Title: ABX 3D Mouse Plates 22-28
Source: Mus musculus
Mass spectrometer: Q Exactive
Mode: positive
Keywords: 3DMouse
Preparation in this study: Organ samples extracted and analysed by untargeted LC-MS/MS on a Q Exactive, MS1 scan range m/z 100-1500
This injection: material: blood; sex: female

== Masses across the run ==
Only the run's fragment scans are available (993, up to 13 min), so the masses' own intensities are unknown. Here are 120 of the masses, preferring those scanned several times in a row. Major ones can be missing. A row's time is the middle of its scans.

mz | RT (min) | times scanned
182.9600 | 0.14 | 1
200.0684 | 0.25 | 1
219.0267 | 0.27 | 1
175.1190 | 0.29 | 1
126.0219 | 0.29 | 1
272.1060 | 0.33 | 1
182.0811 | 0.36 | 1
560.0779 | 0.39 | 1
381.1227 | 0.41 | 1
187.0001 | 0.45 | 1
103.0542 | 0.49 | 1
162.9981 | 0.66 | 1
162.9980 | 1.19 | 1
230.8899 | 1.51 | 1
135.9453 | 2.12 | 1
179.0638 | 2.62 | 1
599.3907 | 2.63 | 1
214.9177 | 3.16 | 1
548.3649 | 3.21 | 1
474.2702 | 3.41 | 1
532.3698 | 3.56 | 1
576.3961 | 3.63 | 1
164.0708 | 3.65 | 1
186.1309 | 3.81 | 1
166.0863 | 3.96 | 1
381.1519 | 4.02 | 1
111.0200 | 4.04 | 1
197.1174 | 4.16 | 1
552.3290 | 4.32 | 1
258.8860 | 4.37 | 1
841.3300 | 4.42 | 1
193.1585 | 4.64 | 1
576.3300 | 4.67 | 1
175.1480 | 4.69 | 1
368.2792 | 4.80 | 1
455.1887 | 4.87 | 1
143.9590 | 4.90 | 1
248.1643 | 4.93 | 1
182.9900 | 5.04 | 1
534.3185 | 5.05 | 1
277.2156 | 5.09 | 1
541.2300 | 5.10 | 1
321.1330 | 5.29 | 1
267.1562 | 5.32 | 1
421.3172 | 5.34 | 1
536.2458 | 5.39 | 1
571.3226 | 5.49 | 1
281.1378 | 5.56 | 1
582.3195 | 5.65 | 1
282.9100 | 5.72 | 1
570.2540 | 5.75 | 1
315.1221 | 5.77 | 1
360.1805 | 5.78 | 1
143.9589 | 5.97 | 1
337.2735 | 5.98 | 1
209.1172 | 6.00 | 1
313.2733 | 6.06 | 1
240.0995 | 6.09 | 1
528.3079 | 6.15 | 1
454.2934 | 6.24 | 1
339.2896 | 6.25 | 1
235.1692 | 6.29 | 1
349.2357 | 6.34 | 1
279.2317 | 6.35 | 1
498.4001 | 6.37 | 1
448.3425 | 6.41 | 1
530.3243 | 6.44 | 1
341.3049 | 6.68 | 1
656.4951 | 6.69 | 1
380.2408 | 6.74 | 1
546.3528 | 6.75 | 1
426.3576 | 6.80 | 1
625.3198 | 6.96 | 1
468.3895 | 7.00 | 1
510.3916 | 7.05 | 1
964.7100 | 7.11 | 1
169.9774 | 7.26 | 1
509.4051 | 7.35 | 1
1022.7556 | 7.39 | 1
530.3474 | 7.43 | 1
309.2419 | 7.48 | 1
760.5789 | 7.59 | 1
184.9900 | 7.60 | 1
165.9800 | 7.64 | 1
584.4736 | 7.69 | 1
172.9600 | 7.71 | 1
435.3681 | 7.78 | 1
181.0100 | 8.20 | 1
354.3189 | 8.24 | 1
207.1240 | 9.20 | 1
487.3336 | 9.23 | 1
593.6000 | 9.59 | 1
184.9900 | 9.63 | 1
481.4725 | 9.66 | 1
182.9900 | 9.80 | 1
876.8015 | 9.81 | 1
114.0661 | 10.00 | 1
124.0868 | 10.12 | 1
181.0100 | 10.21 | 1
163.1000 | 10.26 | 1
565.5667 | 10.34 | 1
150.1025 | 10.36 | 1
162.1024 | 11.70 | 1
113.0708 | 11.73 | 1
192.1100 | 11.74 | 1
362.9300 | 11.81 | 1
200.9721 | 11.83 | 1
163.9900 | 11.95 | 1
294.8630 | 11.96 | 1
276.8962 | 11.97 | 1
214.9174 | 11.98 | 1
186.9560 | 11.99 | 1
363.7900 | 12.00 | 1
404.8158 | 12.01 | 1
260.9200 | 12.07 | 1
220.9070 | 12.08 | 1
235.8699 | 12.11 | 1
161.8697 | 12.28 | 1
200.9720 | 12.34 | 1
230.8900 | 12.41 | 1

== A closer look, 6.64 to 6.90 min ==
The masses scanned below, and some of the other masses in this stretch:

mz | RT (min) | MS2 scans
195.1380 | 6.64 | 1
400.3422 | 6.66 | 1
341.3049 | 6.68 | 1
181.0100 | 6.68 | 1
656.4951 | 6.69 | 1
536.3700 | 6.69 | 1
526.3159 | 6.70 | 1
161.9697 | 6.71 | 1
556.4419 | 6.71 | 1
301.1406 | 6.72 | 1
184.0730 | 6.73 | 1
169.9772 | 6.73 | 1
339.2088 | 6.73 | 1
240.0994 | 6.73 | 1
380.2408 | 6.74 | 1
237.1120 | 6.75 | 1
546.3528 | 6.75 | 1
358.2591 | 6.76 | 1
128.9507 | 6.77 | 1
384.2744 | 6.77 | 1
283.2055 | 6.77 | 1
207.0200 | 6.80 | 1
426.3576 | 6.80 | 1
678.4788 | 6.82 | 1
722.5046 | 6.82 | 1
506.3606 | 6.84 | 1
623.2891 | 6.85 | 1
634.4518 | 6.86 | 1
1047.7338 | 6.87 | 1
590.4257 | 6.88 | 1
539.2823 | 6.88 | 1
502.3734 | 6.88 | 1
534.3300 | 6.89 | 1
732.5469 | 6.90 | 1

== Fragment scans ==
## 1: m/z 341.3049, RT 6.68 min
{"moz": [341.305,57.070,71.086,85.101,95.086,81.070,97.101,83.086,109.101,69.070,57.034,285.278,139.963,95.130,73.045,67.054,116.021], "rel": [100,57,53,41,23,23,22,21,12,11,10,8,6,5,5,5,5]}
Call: The ion is C21H41O3+. Likely class: Glycerolipids.
Peak assignments:
57.034 C3H5O+
57.070 C4H9+
67.054 C5H7+
69.070 C5H9+
71.086 C5H11+
81.070 C6H9+
83.086 C6H11+
85.101 C6H13+
95.086 C7H11+
97.101 C7H13+
109.101 C8H13+
285.278 C18H37O2+
341.305 precursor

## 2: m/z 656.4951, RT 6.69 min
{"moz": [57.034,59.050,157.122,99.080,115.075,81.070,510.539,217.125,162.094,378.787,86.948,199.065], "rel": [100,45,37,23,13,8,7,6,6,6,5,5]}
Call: C33H70NO11+; most likely C33H66O11 as [M+NH4]+. No structure assigned. Likely class: Organooxygen compounds.
Structure candidates for C33H66O11 [M+NH4]+, most likely first:
10% C=CCOCC(C)OCC(C)OCC(C)OCC(C)OCC(C)OCC(C)OCC(C)OCC(C)OCC(C)OCC(C)O (in silico)
8% C=CCOC(C)COC(C)COC(C)COC(C)COC(C)COC(C)COC(C)COC(C)COC(C)COC(C)CO (in silico)
3% CCC(C)(C)C(=O)OCC(C)OCC(C)OCC(C)OCC(C)OCC(C)OCC(C)OCC(C)OCC(C)OCC(C)O
3% C=CCOCCCOCCCOCCCOCCCOCCCOCCCOCCCOCCCOCCCOCC(C)O
76% none of these
Peak assignments:
57.034 C3H5O+
59.050 C3H7O+
81.070 C6H9+
99.080 C6H11O+
115.075 C6H11O2+
157.122 C9H17O2+

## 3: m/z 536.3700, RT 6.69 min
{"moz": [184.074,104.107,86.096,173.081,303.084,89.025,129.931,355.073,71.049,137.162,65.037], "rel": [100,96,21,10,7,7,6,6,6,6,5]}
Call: Level 3: LPC 19:1 | C27H54NO7P | [M+H]+.
Peak assignments:
71.049 C4H7O+
86.096 C5H12N+
104.107 C5H14NO+
173.081 C8H13O4+
184.074 C5H15NO4P+

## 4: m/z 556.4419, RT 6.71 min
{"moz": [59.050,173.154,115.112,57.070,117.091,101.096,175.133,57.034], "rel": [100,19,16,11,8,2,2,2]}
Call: C28H62NO9+; most likely C28H58O9 as [M+NH4]+. No structure assigned.
Structure candidates for C28H58O9 [M+NH4]+, most likely first:
49% CCCCOCC(C)OCC(C)OCC(C)OCC(C)OCC(C)OCC(C)OCC(C)OCC(C)O
8% CCCCOC(C)COC(C)COC(C)COC(C)COC(C)COC(C)COC(C)COC(C)CO
43% none of these
Peak assignments:
57.070 C4H9+
59.050 C3H7O+
115.112 C7H15O+
117.091 C6H13O2+
173.154 C10H21O2+

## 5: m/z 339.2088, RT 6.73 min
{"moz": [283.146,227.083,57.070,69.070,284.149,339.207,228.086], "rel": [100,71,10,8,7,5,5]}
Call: Neutral losses: C4H8 to 283.146. Low-mass fragments fit 69.070 C5H9+, 57.070 C4H9+. Formula candidates: C20H32ClO2+ 0.09. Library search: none.

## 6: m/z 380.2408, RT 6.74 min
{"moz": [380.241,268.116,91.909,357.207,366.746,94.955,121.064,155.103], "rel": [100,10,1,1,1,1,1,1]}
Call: Ion formula probably C19H35NNaO5+.
Peak assignments:
121.064 C8H9O+
268.116 C11H19NNaO5+
380.241 precursor

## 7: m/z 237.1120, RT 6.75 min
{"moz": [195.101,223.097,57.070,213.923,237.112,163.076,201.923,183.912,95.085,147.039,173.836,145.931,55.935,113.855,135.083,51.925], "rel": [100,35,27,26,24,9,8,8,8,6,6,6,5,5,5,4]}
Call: The ion is C13H17O4+.
Structure candidates for C13H16O4 [M+H]+, most likely first:
10% (3,5-dimethoxy-2-prop-2-enylphenyl) acetate, C=CCc1c(OC)cc(OC)cc1OC(C)=O
8% C=CCc1cc(OC)c(OC(C)=O)c(OC)c1
4% 4-(3,4,5-trimethoxyphenyl)but-3-en-2-one, COc1cc(C=CC(C)=O)cc(OC)c1OC
78% none of these
Peak assignments:
57.070 C4H9+
95.085 C7H11+
163.076 C10H11O2+
195.101 C11H15O3+
223.097 C12H15O4+
237.112 precursor

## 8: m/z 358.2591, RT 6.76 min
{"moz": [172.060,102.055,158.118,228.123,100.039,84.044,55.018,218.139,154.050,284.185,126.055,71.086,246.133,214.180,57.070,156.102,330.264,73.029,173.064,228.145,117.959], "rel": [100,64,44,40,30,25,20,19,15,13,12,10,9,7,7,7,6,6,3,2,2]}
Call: C19H36NO5+; most likely C19H35NO5 as [M+H]+. No structure assigned.
Peak assignments:
55.018 C3H3O+
57.070 C4H9+
71.086 C5H11+
73.029 C3H5O2+
84.044 C4H6NO+
100.039 C4H6NO2+
102.055 C4H8NO2+
126.055 C6H8NO2+
154.050 C7H8NO3+
156.102 C8H14NO2+
158.118 C8H16NO2+
172.060 C7H10NO4+
214.180 C12H24NO2+
218.139 C10H20NO4+
228.123 C11H18NO4+
246.133 C11H20NO5+
284.185 C15H26NO4+
330.264 C18H36NO4+

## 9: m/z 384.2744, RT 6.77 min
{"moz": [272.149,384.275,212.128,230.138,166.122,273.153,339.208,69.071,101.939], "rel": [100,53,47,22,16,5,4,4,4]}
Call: Ion formula probably C21H38NO5+.
Peak assignments:
166.122 C10H16NO+
212.128 C11H18NO3+
230.138 C11H20NO4+
272.149 C13H22NO5+
384.275 precursor

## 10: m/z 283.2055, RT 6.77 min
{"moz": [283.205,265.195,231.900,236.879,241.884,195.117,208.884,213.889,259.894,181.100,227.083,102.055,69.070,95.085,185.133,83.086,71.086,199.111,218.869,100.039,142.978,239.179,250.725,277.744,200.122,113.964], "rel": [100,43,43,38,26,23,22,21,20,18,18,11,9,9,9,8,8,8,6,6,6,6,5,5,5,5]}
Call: The ion is C20H27O+. This scan alone may not settle the call. Much of the strong signal is not assigned to this ion.

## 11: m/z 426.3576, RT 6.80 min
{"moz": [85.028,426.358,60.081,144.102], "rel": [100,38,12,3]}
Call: The ion is C25H48NO4+. Likely class: Fatty Acyls.
Peak assignments:
60.081 C3H10N+
85.028 C4H5O2+
426.358 precursor

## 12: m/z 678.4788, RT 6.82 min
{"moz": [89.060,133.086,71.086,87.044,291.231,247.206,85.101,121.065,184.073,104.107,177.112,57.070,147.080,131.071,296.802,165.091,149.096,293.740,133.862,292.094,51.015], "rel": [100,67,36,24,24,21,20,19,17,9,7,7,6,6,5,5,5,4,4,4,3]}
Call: C35H68NO11+; most likely C35H64O11 as [M+NH4]+. No structure assigned. Likely class: Phenol ethers.
Structure candidates for C35H64O11 [M+NH4]+, most likely first:
29% CCCCCCCCCc1ccc(OCCOCCOCCOCCOCCOCCOCCOCCOCCOCCO)cc1
14% CCCCCCC(C)(C)c1ccc(OCCOCCOCCOCCOCCOCCOCCOCCOCCOCCO)cc1
6% CC(C)C(C)CC(C)(C)c1ccc(OCCOCCOCCOCCOCCOCCOCCOCCOCCOCCO)cc1
3% CC(C)CCCCCCc1ccc(OCCOCCOCCOCCOCCOCCOCCOCCOCCOCCO)cc1
48% none of these
Peak assignments:
57.070 C4H9+
71.086 C5H11+
85.101 C6H13+
87.044 C4H7O2+
89.060 C4H9O2+
121.065 C8H9O+
131.071 C6H11O3+
133.086 C6H13O3+
147.080 C10H11O+
149.096 C10H13O+
165.091 C10H13O2+
177.112 C8H17O4+
247.206 C17H27O+
291.231 C19H31O2+

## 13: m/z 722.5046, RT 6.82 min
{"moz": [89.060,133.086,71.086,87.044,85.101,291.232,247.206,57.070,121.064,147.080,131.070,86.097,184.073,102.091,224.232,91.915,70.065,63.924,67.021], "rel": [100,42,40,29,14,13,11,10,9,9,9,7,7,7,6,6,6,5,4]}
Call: Tentatively CCCCCCCCCc1ccc(OCCOCCOCCOCCOCCOCCOCCOCCOCCOCCOCCO)cc1 or a related isomer (C37H68O12, [M+NH4]+). Likely class: Phenol ethers.
Structure candidates for C37H68O12 [M+NH4]+, most likely first:
37% CCCCCCCCCc1ccc(OCCOCCOCCOCCOCCOCCOCCOCCOCCOCCOCCO)cc1
11% CCCCCCC(C)(C)c1ccc(OCCOCCOCCOCCOCCOCCOCCOCCOCCOCCOCCO)cc1
6% CCC(C)CCC(CC)c1ccc(OCCOCCOCCOCCOCCOCCOCCOCCOCCOCCOCCO)cc1
46% none of these
Peak assignments:
57.070 C4H9+
71.086 C5H11+
85.101 C6H13+
87.044 C4H7O2+
89.060 C4H9O2+
121.064 C8H9O+
131.070 C6H11O3+
133.086 C6H13O3+
147.080 C10H11O+
247.206 C17H27O+
291.232 C19H31O2+

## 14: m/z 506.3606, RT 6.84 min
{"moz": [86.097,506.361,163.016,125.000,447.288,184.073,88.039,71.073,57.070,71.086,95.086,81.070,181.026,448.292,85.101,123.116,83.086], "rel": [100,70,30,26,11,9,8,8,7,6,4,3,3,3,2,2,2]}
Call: The ion is C26H53NO6P+. Likely class: Glycerophospholipids.
Peak assignments:
57.070 C4H9+
71.086 C5H11+
86.097 C5H12N+
88.039 C3H6NO2+
125.000 C2H6O4P+
163.016 C5H8O4P+
184.073 C5H15NO4P+
447.288 C23H44O6P+
506.361 precursor

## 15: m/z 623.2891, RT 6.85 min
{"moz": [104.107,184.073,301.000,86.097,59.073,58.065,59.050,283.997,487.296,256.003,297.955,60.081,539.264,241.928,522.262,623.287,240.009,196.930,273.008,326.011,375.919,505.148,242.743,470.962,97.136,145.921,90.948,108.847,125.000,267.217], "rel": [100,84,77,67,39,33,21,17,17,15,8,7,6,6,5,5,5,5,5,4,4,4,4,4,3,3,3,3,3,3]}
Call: Low-mass fragments fit 104.107 C5H14NO+, 86.097 C5H12N+, 60.081 C3H10N+, 59.050 C3H7O+, 58.065 C3H8N+. No confident formula. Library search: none.

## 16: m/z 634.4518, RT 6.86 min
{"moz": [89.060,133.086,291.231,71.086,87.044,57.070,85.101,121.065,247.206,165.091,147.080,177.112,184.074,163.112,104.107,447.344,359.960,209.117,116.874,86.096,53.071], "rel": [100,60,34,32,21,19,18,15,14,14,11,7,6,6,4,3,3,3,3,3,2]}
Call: Nonoxynol-9, C33H60O10, [M+NH4]+, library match (level 2). SMILES CCCCCCCCCc1ccc(OCCOCCOCCOCCOCCOCCOCCOCCOCCO)cc1. (Benzenoids / Phenol ethers).
Peak assignments:
57.070 C4H9+
71.086 C5H11+
85.101 C6H13+
87.044 C4H7O2+
89.060 C4H9O2+
121.065 C8H9O+
133.086 C6H13O3+
147.080 C10H11O+
163.112 C11H15O+
165.091 C10H13O2+
177.112 C8H17O4+
209.117 C12H17O3+
247.206 C17H27O+

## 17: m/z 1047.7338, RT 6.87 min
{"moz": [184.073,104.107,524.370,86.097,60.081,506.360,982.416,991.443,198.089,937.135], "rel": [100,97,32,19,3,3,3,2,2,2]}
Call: The ion is C52H109N2O14P2+. Likely class: Glycerophospholipids.
Peak assignments:
86.097 C5H12N+
104.107 C5H14NO+
184.073 C5H15NO4P+

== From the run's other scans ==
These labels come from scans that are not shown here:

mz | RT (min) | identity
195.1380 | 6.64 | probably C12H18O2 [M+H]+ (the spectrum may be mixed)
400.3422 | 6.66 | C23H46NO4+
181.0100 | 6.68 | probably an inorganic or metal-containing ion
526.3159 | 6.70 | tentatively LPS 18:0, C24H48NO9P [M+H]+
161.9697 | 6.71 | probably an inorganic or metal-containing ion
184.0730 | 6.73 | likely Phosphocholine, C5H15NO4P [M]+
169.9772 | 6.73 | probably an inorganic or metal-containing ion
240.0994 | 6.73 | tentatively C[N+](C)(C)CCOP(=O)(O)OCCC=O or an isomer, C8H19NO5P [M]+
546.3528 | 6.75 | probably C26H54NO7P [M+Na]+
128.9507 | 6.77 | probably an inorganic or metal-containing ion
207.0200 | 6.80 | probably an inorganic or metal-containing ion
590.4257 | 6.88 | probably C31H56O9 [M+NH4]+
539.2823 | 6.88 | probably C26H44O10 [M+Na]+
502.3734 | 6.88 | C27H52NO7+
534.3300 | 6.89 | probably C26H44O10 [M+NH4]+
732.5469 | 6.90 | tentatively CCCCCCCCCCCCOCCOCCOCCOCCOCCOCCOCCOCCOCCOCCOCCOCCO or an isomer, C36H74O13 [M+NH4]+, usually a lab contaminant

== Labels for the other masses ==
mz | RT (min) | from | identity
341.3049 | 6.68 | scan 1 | C21H41O3+
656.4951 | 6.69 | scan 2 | probably C33H66O11 [M+NH4]+
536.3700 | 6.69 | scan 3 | LPC 19:1, C27H54NO7P [M+H]+
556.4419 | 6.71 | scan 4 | probably C28H58O9 [M+NH4]+, in a PEG-type series, so probably a contaminant
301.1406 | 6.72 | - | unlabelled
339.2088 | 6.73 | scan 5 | unlabelled
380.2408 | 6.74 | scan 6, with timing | probably [M+Na]+ of the molecule that gives 358.2591 (C19H35NO5)
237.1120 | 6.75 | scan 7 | C13H17O4+
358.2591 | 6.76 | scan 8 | probably C19H35NO5 [M+H]+
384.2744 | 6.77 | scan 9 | tentatively C21H38NO5+
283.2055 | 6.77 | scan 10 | probably C20H27O+ (the spectrum may be mixed)
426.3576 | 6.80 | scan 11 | C25H48NO4+
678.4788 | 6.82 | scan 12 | probably C35H64O11 [M+NH4]+
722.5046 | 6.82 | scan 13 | tentatively CCCCCCCCCc1ccc(OCCOCCOCCOCCOCCOCCOCCOCCOCCOCCOCCO)cc1 or an isomer, C37H68O12 [M+NH4]+, usually a lab contaminant
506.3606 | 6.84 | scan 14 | C26H53NO6P+
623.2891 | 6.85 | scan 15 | unlabelled
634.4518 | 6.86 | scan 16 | putatively Nonoxynol-9, C33H60O10 [M+NH4]+, usually a lab contaminant
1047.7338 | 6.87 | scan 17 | C52H109N2O14P2+

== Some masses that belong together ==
- At 6.76 min, 2 masses probably come from one molecule, C19H35NO5: 358.2591 [M+H]+ and 380.2408 [M+Na]+.